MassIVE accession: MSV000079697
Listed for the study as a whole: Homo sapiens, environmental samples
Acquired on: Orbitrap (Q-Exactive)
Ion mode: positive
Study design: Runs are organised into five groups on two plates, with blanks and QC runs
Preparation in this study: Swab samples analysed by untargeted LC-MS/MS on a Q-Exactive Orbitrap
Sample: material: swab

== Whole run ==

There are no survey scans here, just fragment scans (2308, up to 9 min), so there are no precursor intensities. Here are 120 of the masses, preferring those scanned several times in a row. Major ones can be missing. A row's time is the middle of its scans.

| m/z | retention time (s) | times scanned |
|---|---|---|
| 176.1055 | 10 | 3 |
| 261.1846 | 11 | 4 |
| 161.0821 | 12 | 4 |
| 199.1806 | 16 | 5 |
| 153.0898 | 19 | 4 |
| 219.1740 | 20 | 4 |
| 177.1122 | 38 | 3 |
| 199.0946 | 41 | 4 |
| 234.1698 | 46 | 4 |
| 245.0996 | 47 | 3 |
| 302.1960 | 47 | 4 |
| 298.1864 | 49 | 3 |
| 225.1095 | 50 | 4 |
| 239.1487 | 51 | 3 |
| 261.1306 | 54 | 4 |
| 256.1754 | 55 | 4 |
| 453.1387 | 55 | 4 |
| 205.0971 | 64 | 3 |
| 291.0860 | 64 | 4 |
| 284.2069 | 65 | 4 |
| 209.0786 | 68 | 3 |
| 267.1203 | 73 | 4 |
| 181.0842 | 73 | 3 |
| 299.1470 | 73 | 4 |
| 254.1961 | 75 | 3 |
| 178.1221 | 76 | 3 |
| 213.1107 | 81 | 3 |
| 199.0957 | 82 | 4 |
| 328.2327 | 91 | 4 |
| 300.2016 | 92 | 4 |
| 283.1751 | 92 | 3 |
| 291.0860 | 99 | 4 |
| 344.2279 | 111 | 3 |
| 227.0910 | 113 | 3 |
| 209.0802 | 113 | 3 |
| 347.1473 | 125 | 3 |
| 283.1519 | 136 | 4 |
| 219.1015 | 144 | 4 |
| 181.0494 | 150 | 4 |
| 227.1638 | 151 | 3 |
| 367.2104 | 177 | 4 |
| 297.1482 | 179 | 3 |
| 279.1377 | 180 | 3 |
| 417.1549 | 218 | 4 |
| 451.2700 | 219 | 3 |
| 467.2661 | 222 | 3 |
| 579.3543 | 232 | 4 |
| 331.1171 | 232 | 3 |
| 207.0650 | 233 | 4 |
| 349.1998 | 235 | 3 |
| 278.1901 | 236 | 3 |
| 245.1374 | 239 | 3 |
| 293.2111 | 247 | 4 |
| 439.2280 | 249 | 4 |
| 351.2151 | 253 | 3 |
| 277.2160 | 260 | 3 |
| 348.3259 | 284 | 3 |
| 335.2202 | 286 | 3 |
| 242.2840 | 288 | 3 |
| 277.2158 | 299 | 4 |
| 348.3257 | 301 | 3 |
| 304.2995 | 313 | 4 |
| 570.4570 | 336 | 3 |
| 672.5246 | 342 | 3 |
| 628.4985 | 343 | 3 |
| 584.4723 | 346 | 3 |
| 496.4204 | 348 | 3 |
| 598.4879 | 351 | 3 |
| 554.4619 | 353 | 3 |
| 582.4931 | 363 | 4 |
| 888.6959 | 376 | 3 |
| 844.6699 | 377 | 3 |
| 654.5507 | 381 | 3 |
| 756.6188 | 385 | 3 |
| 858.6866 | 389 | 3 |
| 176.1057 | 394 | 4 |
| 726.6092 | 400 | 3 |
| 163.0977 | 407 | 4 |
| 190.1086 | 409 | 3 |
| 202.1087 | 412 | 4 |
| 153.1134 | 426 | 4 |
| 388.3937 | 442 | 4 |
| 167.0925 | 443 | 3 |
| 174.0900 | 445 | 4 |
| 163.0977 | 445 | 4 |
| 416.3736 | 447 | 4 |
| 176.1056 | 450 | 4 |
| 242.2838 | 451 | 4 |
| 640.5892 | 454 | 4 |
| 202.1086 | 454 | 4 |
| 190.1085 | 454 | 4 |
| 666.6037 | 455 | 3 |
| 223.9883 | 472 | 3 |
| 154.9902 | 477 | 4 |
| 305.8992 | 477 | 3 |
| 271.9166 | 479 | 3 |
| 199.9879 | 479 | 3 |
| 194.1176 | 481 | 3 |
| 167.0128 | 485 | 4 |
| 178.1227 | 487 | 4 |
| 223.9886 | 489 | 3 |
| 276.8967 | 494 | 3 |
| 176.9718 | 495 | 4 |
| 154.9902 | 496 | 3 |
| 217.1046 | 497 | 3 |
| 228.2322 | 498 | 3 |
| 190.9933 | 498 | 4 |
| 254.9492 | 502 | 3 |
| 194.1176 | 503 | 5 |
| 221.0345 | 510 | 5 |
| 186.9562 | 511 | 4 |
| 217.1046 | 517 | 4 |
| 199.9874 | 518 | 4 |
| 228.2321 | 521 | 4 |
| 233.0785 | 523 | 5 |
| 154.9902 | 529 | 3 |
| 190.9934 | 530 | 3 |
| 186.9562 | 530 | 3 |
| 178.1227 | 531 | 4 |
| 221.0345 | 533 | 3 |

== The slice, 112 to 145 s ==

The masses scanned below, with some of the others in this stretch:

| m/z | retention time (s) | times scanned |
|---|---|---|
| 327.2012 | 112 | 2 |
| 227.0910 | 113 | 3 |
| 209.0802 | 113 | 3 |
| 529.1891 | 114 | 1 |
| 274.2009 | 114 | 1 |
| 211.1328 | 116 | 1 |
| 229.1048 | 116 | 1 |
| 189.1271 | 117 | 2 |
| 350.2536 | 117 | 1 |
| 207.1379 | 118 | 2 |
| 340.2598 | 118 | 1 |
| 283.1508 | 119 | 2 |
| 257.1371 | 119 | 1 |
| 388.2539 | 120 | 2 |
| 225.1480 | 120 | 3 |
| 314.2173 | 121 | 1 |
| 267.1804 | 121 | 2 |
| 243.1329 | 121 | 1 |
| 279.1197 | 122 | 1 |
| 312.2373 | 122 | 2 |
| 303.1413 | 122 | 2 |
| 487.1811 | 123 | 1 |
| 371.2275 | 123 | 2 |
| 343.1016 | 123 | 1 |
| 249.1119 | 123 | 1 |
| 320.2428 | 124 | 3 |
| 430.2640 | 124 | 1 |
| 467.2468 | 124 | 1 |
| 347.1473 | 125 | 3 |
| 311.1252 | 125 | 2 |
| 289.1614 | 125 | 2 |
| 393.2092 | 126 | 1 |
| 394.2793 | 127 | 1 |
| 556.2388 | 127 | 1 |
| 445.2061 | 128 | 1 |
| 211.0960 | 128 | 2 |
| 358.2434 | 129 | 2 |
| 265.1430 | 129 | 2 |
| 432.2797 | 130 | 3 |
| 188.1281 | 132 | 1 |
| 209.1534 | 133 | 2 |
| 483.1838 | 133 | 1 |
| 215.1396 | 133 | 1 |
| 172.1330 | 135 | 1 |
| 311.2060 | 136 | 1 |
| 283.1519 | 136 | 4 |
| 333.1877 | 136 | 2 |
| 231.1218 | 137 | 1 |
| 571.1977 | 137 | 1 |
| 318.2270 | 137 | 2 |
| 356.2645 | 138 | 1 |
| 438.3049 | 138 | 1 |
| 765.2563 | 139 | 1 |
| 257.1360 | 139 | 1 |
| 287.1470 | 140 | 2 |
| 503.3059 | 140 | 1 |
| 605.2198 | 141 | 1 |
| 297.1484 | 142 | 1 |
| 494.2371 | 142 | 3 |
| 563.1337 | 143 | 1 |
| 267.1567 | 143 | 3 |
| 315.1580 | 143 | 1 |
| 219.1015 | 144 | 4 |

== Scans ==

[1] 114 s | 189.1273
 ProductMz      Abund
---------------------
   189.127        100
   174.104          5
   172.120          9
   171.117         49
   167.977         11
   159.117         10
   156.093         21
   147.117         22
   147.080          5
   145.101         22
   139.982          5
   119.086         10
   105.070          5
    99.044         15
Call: Composition C13H17O+; not identified further.
Peak formulas, by exact mass: m/z 189.127 C13H17O+ precursor | m/z 171.117 C13H15+ (loss of H2O) | m/z 159.117 C12H15+ (loss of CH2O) | m/z 156.093 C12H12+• | m/z 147.117 C11H15+ (loss of C2H2O) | m/z 147.080 C10H11O+ (loss of C3H6) | m/z 145.101 C11H13+ (loss of C2H4O) | m/z 119.086 C9H11+ (loss of C4H6O) | m/z 105.070 C8H9+ (loss of C5H8O)

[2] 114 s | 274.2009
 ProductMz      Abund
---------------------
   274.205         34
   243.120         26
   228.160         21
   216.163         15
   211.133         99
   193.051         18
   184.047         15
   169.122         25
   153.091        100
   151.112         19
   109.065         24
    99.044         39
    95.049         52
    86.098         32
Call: Tentative composition C14H28NO4+.

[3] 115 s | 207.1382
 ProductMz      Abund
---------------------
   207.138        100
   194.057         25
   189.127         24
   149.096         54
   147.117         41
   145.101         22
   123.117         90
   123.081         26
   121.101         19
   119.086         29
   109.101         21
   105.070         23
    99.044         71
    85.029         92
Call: Composition C13H19O2+; not identified further.
Peak formulas, by exact mass: m/z 207.138 C13H19O2+ precursor | m/z 189.127 C13H17O+ (loss of H2O) | m/z 149.096 C10H13O+ (loss of C3H6O) | m/z 147.117 C11H15+ (loss of C2H4O2) | m/z 145.101 C11H13+ (loss of C2H6O2) | m/z 123.117 C9H15+ (loss of C4H4O2) | m/z 123.081 C8H11O+ (loss of C5H8O) | m/z 121.101 C9H13+ (loss of C4H6O2) | m/z 119.086 C9H11+ (loss of C4H8O2) | m/z 109.101 C8H13+ (loss of C5H6O2) | m/z 105.070 C8H9+ | m/z 99.044 C5H7O2+ | m/z 85.029 C4H5O2+

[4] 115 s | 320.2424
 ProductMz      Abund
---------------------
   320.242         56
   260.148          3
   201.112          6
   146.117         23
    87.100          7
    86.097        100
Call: Fragments with one fitting formula: 86.097 C5H12N+. Formula candidates: C16H34NO5+ 0.66.

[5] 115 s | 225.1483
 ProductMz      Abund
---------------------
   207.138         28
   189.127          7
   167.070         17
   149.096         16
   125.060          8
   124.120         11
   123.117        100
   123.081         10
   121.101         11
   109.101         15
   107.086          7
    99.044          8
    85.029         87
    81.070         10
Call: Composition C13H21O3+; not identified further.
Peak formulas, by exact mass: m/z 207.138 C13H19O2+ (loss of H2O) | m/z 189.127 C13H17O+ (loss of 2 H2O) | m/z 167.070 C9H11O3+ (loss of C4H10) | m/z 149.096 C10H13O+ (loss of C3H8O2) | m/z 125.060 C7H9O2+ | m/z 123.117 C9H15+ | m/z 123.081 C8H11O+ | m/z 121.101 C9H13+ | m/z 109.101 C8H13+ | m/z 107.086 C8H11+ | m/z 99.044 C5H7O2+ | m/z 85.029 C4H5O2+ | m/z 81.070 C6H9+

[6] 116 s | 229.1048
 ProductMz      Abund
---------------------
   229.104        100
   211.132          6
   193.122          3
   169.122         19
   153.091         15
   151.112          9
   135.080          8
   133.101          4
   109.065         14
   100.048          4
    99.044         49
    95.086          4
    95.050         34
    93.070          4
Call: Tentative composition C9H18NaO5+. The call may need more than this one scan.
Peak formulas, by exact mass: m/z 229.104 C9H18NaO5+ precursor | m/z 153.091 C9H13O2+ | m/z 135.080 C9H11O+ | m/z 109.065 C7H9O+ | m/z 99.044 C5H7O2+ | m/z 95.086 C7H11+ | m/z 95.050 C6H7O+ | m/z 93.070 C7H9+

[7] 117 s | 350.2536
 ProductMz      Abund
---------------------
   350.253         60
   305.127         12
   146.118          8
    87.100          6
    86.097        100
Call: Fragments with one fitting formula: 146.118 C7H16NO2+, 86.097 C5H12N+. Formula candidates: C17H36NO6+ 0.68.

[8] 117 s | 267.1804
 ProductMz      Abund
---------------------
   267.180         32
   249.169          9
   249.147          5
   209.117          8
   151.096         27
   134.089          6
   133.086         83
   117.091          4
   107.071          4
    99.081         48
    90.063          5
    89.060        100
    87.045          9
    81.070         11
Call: Composition C12H27O6+; not identified further.
Peak formulas, by exact mass: m/z 267.180 C12H27O6+ precursor | m/z 249.169 C12H25O5+ (loss of H2O) | m/z 151.096 C6H15O4+ | m/z 117.091 C6H13O2+ | m/z 107.071 C4H11O3+ | m/z 99.081 C6H11O+ | m/z 89.060 C4H9O2+ | m/z 87.045 C4H7O2+ | m/z 81.070 C6H9+

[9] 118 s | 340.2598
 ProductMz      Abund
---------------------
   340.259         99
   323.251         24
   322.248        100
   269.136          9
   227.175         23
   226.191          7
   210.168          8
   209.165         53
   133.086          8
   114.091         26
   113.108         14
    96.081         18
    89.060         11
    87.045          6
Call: Likely O=C1CCCCCNC(=O)CCCCCNC(=O)CCCCCN1 (C18H33N3O3, [M+H]+).
Peak formulas, by exact mass: m/z 340.259 C18H34N3O3+ precursor | m/z 322.248 C18H32N3O2+ (loss of H2O) | m/z 227.175 C12H23N2O2+ | m/z 226.191 C12H24N3O+ | m/z 209.165 C12H21N2O+ | m/z 114.091 C6H12NO+ | m/z 113.108 C6H13N2+ | m/z 96.081 C6H10N+ | m/z 87.045 C4H7O2+
Candidates for C18H33N3O3 [M+H]+, with the chance of each: O=C1CCCCCNC(=O)CCCCCNC(=O)CCCCCN1: 71% | other: 29%

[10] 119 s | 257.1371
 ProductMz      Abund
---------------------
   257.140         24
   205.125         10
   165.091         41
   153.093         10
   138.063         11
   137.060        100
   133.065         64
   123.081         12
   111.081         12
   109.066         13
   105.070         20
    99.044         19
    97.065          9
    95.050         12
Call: Ion C13H21O5+, likely [M+H]+ of C13H20O5; structure open.
Peak formulas, by exact mass: m/z 257.140 C13H21O5+ precursor | m/z 165.091 C10H13O2+ (loss of C3H8O3) | m/z 137.060 C8H9O2+ | m/z 133.065 C9H9O+ | m/z 123.081 C8H11O+ | m/z 111.081 C7H11O+ | m/z 105.070 C8H9+ | m/z 99.044 C5H7O2+ | m/z 97.065 C6H9O+ | m/z 95.050 C6H7O+
Candidates for C13H20O5 [M+H]+, with the chance of each: 2-[4-(3-Hydroxypropyl)-2-methoxyphenoxy]-1,3-propanediol, COc1cc(CCCO)ccc1OC(CO)CO: 18% | other: 82%

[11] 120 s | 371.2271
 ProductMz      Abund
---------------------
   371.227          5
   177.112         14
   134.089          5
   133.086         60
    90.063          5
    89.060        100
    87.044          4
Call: Composition C16H35O9+; not identified further. Likely class: Organooxygen compounds.
Peak formulas, by exact mass: m/z 371.227 C16H35O9+ precursor | m/z 177.112 C8H17O4+ | m/z 89.060 C4H9O2+

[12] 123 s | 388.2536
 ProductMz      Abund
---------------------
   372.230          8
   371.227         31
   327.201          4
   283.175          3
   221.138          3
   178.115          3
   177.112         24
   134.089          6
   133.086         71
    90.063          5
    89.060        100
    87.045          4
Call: Octaethylene glycol, OCCOCCOCCOCCOCCOCCOCCOCCO; C16H34O9, [M+NH4]+. No standard was run.
Peak formulas, by exact mass: m/z 371.227 C16H35O9+ (loss of NH3) | m/z 177.112 C8H17O4+ (piece *CCOCCOCCOCCO) | m/z 89.060 C4H9O2+ (piece *CCOCCO)
Candidates for C16H34O9 [M+NH4]+, with the chance of each: Octaethylene glycol, OCCOCCOCCOCCOCCOCCOCCOCCO: 91% | other: 9%

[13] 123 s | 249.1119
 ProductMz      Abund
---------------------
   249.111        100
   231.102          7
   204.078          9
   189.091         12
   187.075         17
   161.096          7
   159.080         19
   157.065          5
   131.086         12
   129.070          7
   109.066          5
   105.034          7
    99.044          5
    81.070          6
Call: Composition C14H17O4+; not identified further.
Peak formulas, by exact mass: m/z 249.111 C14H17O4+ precursor | m/z 231.102 C14H15O3+ (loss of H2O) | m/z 204.078 C12H12O3+• | m/z 189.091 C12H13O2+ (loss of C2H4O2) | m/z 187.075 C12H11O2+ (loss of C2H6O2) | m/z 161.096 C11H13O+ (loss of C3H4O3) | m/z 159.080 C11H11O+ (loss of C3H6O3) | m/z 157.065 C11H9O+ (loss of C3H8O3) | m/z 131.086 C10H11+ | m/z 129.070 C10H9+ | m/z 105.034 C7H5O+ | m/z 99.044 C5H7O2+ | m/z 81.070 C6H9+

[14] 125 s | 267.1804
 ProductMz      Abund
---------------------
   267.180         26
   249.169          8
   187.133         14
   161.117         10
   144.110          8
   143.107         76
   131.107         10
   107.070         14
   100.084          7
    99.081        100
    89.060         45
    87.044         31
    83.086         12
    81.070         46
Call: Composition C12H27O6+; not identified further. Likely class: Organooxygen compounds.
Peak formulas, by exact mass: m/z 267.180 C12H27O6+ precursor | m/z 249.169 C12H25O5+ (loss of H2O) | m/z 187.133 C10H19O3+ | m/z 161.117 C8H17O3+ | m/z 143.107 C8H15O2+ | m/z 131.107 C7H15O2+ | m/z 107.070 C4H11O3+ | m/z 99.081 C6H11O+ | m/z 89.060 C4H9O2+ | m/z 87.044 C4H7O2+ | m/z 83.086 C6H11+ | m/z 81.070 C6H9+

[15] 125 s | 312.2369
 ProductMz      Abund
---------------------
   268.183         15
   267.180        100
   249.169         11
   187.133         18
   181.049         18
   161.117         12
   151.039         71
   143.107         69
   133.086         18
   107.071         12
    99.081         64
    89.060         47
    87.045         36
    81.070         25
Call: Ion C14H34NO6+, likely [M+NH4]+ of C14H30O6; structure open.
Peak formulas, by exact mass: m/z 267.180 C12H27O6+ (loss of C2H7N) | m/z 249.169 C12H25O5+ | m/z 161.117 C8H17O3+ | m/z 143.107 C8H15O2+ | m/z 107.071 C4H11O3+ | m/z 99.081 C6H11O+ | m/z 89.060 C4H9O2+ | m/z 87.045 C4H7O2+ | m/z 81.070 C6H9+

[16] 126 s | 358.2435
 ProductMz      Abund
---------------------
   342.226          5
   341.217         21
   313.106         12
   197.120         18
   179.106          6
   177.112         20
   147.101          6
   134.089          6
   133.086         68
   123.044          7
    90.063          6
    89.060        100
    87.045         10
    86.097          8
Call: Ion C15H36NO8+, likely [M+NH4]+ of C15H32O8; structure open.
Peak formulas, by exact mass: m/z 341.217 C15H33O8+ (loss of NH3) | m/z 179.106 C11H15O2+ | m/z 177.112 C8H17O4+ | m/z 147.101 C7H15O3+ | m/z 123.044 C7H7O2+ | m/z 89.060 C4H9O2+ | m/z 87.045 C4H7O2+

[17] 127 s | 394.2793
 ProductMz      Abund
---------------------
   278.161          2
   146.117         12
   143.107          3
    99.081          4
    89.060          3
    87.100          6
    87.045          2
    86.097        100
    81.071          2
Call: Fragments with one fitting formula: 86.097 C5H12N+. Formula candidates: C19H40NO7+ 0.89.

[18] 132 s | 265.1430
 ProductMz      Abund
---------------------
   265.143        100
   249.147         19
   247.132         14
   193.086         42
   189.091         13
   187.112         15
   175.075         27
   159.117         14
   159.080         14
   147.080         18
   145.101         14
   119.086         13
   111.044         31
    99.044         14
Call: Composition C15H21O4+; not identified further.
Peak formulas, by exact mass: m/z 265.143 C15H21O4+ precursor | m/z 247.132 C15H19O3+ (loss of H2O) | m/z 193.086 C11H13O3+ (loss of C4H8O) | m/z 189.091 C12H13O2+ (loss of C3H8O2) | m/z 187.112 C13H15O+ (loss of C2H6O3) | m/z 175.075 C11H11O2+ (loss of C4H10O2) | m/z 159.117 C12H15+ | m/z 159.080 C11H11O+ | m/z 147.080 C10H11O+ | m/z 145.101 C11H13+ | m/z 119.086 C9H11+ | m/z 111.044 C6H7O2+ | m/z 99.044 C5H7O2+

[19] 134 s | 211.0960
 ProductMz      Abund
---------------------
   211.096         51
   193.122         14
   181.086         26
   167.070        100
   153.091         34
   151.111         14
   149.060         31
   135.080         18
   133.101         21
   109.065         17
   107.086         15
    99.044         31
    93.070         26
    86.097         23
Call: C11H15O4+ fits the precursor's mass; [M+H]+ of C11H14O4. Structure not assigned.
Peak formulas, by exact mass: m/z 211.096 C11H15O4+ precursor | m/z 181.086 C10H13O3+ (loss of CH2O) | m/z 167.070 C9H11O3+ (loss of C2H4O) | m/z 153.091 C9H13O2+ (loss of C2H2O2) | m/z 149.060 C9H9O2+ (loss of C2H6O2) | m/z 135.080 C9H11O+ (loss of C2H4O3) | m/z 109.065 C7H9O+ | m/z 107.086 C8H11+ | m/z 99.044 C5H7O2+ | m/z 93.070 C7H9+

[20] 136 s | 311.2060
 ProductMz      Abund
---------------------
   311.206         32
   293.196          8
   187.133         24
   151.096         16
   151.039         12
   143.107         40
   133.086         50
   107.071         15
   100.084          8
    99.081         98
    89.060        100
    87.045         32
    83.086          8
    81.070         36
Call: Ion C14H31O7+, likely [M+H]+ of C14H30O7; structure open.
Peak formulas, by exact mass: m/z 311.206 C14H31O7+ precursor | m/z 293.196 C14H29O6+ (loss of H2O) | m/z 151.096 C6H15O4+ | m/z 143.107 C8H15O2+ | m/z 107.071 C4H11O3+ | m/z 99.081 C6H11O+ | m/z 89.060 C4H9O2+ | m/z 87.045 C4H7O2+ | m/z 83.086 C6H11+ | m/z 81.070 C6H9+

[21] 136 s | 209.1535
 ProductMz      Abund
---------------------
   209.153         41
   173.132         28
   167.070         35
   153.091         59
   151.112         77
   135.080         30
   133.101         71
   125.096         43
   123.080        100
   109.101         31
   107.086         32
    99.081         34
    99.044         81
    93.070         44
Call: Composition C13H21O2+; not identified further.
Peak formulas, by exact mass: m/z 209.153 C13H21O2+ precursor | m/z 173.132 C13H17+ (loss of 2 H2O) | m/z 153.091 C9H13O2+ (loss of C4H8) | m/z 151.112 C10H15O+ (loss of C3H6O) | m/z 135.080 C9H11O+ (loss of C4H10O) | m/z 125.096 C8H13O+ (loss of C5H8O) | m/z 123.080 C8H11O+ (loss of C5H10O) | m/z 109.101 C8H13+ | m/z 107.086 C8H11+ | m/z 99.081 C6H11O+ | m/z 99.044 C5H7O2+ | m/z 93.070 C7H9+

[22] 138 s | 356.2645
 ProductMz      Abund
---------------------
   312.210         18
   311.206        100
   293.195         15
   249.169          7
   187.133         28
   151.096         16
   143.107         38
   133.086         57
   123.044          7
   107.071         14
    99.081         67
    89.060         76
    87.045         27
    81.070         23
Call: Ion C16H38NO7+, likely [M+NH4]+ of C16H34O7; structure open. Likely class: Organooxygen compounds.
Peak formulas, by exact mass: m/z 311.206 C14H31O7+ (loss of C2H7N) | m/z 293.195 C14H29O6+ | m/z 187.133 C10H19O3+ | m/z 151.096 C6H15O4+ | m/z 143.107 C8H15O2+ | m/z 123.044 C7H7O2+ | m/z 107.071 C4H11O3+ | m/z 99.081 C6H11O+ | m/z 89.060 C4H9O2+ | m/z 87.045 C4H7O2+ | m/z 81.070 C6H9+

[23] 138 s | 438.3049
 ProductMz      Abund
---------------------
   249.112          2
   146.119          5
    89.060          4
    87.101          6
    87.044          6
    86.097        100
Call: Formula candidates: C21H44NO8+ 0.57. If C21H44NO8+: assigned product ions: 89.060 C4H9O2+, 87.044 C4H7O2+.

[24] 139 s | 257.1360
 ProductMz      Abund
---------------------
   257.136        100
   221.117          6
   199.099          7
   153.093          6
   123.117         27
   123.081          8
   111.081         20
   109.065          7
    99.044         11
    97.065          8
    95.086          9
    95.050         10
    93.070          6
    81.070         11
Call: Fragments with one fitting formula: 95.086 C7H11+, 93.070 C7H9+, 81.070 C6H9+.

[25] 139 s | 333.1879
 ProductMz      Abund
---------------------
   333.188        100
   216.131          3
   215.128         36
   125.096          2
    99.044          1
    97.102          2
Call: Appears at about the same time as scan 20, and the two masses fit one molecule, C14H30O7, as [M+H]+ there and [M+Na]+ here. So this ion is probably C14H30NaO7+.
Peak formulas, by exact mass: m/z 333.188 C14H30NaO7+ precursor | m/z 215.128 C11H19O4+ | m/z 125.096 C8H13O+ | m/z 97.102 C7H13+

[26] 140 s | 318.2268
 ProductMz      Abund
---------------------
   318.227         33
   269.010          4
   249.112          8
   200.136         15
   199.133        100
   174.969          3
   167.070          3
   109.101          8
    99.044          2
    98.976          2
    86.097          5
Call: Fragments with one fitting formula: 109.101 C8H13+. Formula candidates: C16H32NO5+ 0.41.

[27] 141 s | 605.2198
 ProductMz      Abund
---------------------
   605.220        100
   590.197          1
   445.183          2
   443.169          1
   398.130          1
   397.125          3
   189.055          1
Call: [M+Na]+ of C28H38O13; probably Lyoniresinol 9'-glucoside, COc1cc(C2c3c(cc(OC)c(O)c3OC)CC(CO)C2COC2OC(CO)C(O)C(O)C2O)cc(OC)c1O or a near isomer. Likely class: Lignan glycosides.
Peak formulas, by exact mass: m/z 605.220 C28H38NaO13+ precursor | m/z 590.197 C27H35NaO13+• | m/z 445.183 C22H30NaO8+ | m/z 443.169 C22H28NaO8+ | m/z 397.125 C20H22NaO7+ | m/z 189.055 C11H9O3+

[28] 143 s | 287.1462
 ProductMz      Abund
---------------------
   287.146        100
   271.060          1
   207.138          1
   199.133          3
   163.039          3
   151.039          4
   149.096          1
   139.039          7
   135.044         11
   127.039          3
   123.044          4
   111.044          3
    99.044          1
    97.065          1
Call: Ion C12H24NaO6+, likely [M+Na]+ of C12H24O6; structure open. This scan alone may not settle the call.
Peak formulas, by exact mass: m/z 287.146 C12H24NaO6+ precursor | m/z 199.133 C11H19O3+ | m/z 149.096 C10H13O+ | m/z 139.039 C7H7O3+ | m/z 135.044 C8H7O2+ | m/z 127.039 C6H7O3+ | m/z 123.044 C7H7O2+ | m/z 111.044 C6H7O2+ | m/z 99.044 C5H7O2+ | m/z 97.065 C6H9O+

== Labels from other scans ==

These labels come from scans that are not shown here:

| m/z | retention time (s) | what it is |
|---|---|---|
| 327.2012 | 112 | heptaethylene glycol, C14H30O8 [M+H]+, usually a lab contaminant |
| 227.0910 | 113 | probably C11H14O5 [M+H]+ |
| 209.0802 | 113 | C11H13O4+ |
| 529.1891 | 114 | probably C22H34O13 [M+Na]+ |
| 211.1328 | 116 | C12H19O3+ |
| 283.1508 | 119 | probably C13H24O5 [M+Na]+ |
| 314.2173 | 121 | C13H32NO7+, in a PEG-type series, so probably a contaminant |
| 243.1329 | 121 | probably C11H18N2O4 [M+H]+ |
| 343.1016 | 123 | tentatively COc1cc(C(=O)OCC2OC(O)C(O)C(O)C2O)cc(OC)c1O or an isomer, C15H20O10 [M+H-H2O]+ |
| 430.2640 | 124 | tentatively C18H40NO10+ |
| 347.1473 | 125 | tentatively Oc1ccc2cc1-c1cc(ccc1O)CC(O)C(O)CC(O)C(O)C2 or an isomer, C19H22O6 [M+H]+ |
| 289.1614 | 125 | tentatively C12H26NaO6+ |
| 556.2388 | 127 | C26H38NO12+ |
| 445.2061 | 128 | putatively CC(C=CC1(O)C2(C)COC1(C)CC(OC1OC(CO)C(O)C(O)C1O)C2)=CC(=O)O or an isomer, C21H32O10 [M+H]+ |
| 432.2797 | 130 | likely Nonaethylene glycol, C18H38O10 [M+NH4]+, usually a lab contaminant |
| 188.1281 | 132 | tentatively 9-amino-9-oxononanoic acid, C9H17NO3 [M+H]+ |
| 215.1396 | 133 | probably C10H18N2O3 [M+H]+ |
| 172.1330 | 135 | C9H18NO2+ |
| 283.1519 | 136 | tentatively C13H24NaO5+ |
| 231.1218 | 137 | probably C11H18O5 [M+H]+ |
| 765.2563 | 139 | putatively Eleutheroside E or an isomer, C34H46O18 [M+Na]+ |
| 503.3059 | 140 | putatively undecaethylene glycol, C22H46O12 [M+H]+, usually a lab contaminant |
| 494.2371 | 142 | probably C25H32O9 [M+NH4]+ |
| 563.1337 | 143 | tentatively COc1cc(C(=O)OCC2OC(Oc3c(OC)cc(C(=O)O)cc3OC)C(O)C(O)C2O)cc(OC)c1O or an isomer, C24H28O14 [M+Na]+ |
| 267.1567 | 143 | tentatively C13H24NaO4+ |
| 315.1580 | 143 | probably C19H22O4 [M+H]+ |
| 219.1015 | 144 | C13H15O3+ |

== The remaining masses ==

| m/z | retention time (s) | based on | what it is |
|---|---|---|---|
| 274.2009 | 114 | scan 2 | tentatively C14H28NO4+ |
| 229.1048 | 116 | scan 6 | tentatively C9H18NaO5+ |
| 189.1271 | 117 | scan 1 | C13H17O+ |
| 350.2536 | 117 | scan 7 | unassigned |
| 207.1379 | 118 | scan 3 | C13H19O2+ |
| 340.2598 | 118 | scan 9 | likely O=C1CCCCCNC(=O)CCCCCNC(=O)CCCCCN1, C18H33N3O3 [M+H]+, usually a lab contaminant |
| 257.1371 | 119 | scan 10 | probably C13H20O5 [M+H]+ |
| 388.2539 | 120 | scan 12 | Octaethylene glycol, C16H34O9 [M+NH4]+, usually a lab contaminant |
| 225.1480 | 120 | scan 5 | C13H21O3+ |
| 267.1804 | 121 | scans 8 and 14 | C12H27O6+ |
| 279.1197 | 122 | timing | probably [M+Na]+ of the molecule that gives 257.1371 (C13H20O5) |
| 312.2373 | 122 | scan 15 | probably C14H30O6 [M+NH4]+ |
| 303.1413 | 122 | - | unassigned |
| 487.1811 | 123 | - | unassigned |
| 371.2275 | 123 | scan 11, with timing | probably [M+H]+ of the molecule that gives 388.2539 (Octaethylene glycol), usually a lab contaminant |
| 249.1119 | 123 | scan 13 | C14H17O4+ |
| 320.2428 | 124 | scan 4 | unassigned |
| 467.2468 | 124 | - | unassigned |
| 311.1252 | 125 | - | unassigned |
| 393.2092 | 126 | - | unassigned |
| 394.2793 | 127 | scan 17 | unassigned |
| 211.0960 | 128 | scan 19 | probably C11H14O4 [M+H]+ |
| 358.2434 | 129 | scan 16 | probably C15H32O8 [M+NH4]+, in a PEG-type series, so probably a contaminant |
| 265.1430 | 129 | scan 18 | C15H21O4+ |
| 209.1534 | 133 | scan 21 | C13H21O2+ |
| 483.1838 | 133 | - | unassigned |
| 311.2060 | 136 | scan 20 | probably C14H30O7 [M+H]+ |
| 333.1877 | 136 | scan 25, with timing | probably [M+Na]+ of the molecule that gives 311.2060 (C14H30O7) |
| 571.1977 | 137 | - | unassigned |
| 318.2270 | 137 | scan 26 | unassigned |
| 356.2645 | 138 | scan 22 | probably C16H34O7 [M+NH4]+ |
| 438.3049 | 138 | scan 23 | unassigned |
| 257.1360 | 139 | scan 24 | unassigned |
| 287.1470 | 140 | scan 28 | probably C12H24O6 [M+Na]+ |
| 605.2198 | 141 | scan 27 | likely Lyoniresinol 9'-glucoside or an isomer, C28H38O13 [M+Na]+ |
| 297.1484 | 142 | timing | probably [M+H-H2O]+ of the molecule that gives 315.1580 (C19H22O4) |

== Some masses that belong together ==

- At 119 s, 2 masses probably come from one molecule, C13H20O5: 257.1371 [M+H]+ and 279.1197 [M+Na]+.
- At 120 s, 2 masses probably come from one molecule, Octaethylene glycol (C16H34O9), usually a lab contaminant: 388.2539 [M+NH4]+ and 371.2275 [M+H]+.
- At 136 s, 2 masses probably come from one molecule, C14H30O7: 311.2060 [M+H]+ and 333.1877 [M+Na]+.
- At 143 s, 2 masses probably come from one molecule, C19H22O4: 315.1580 [M+H]+ and 297.1484 [M+H-H2O]+.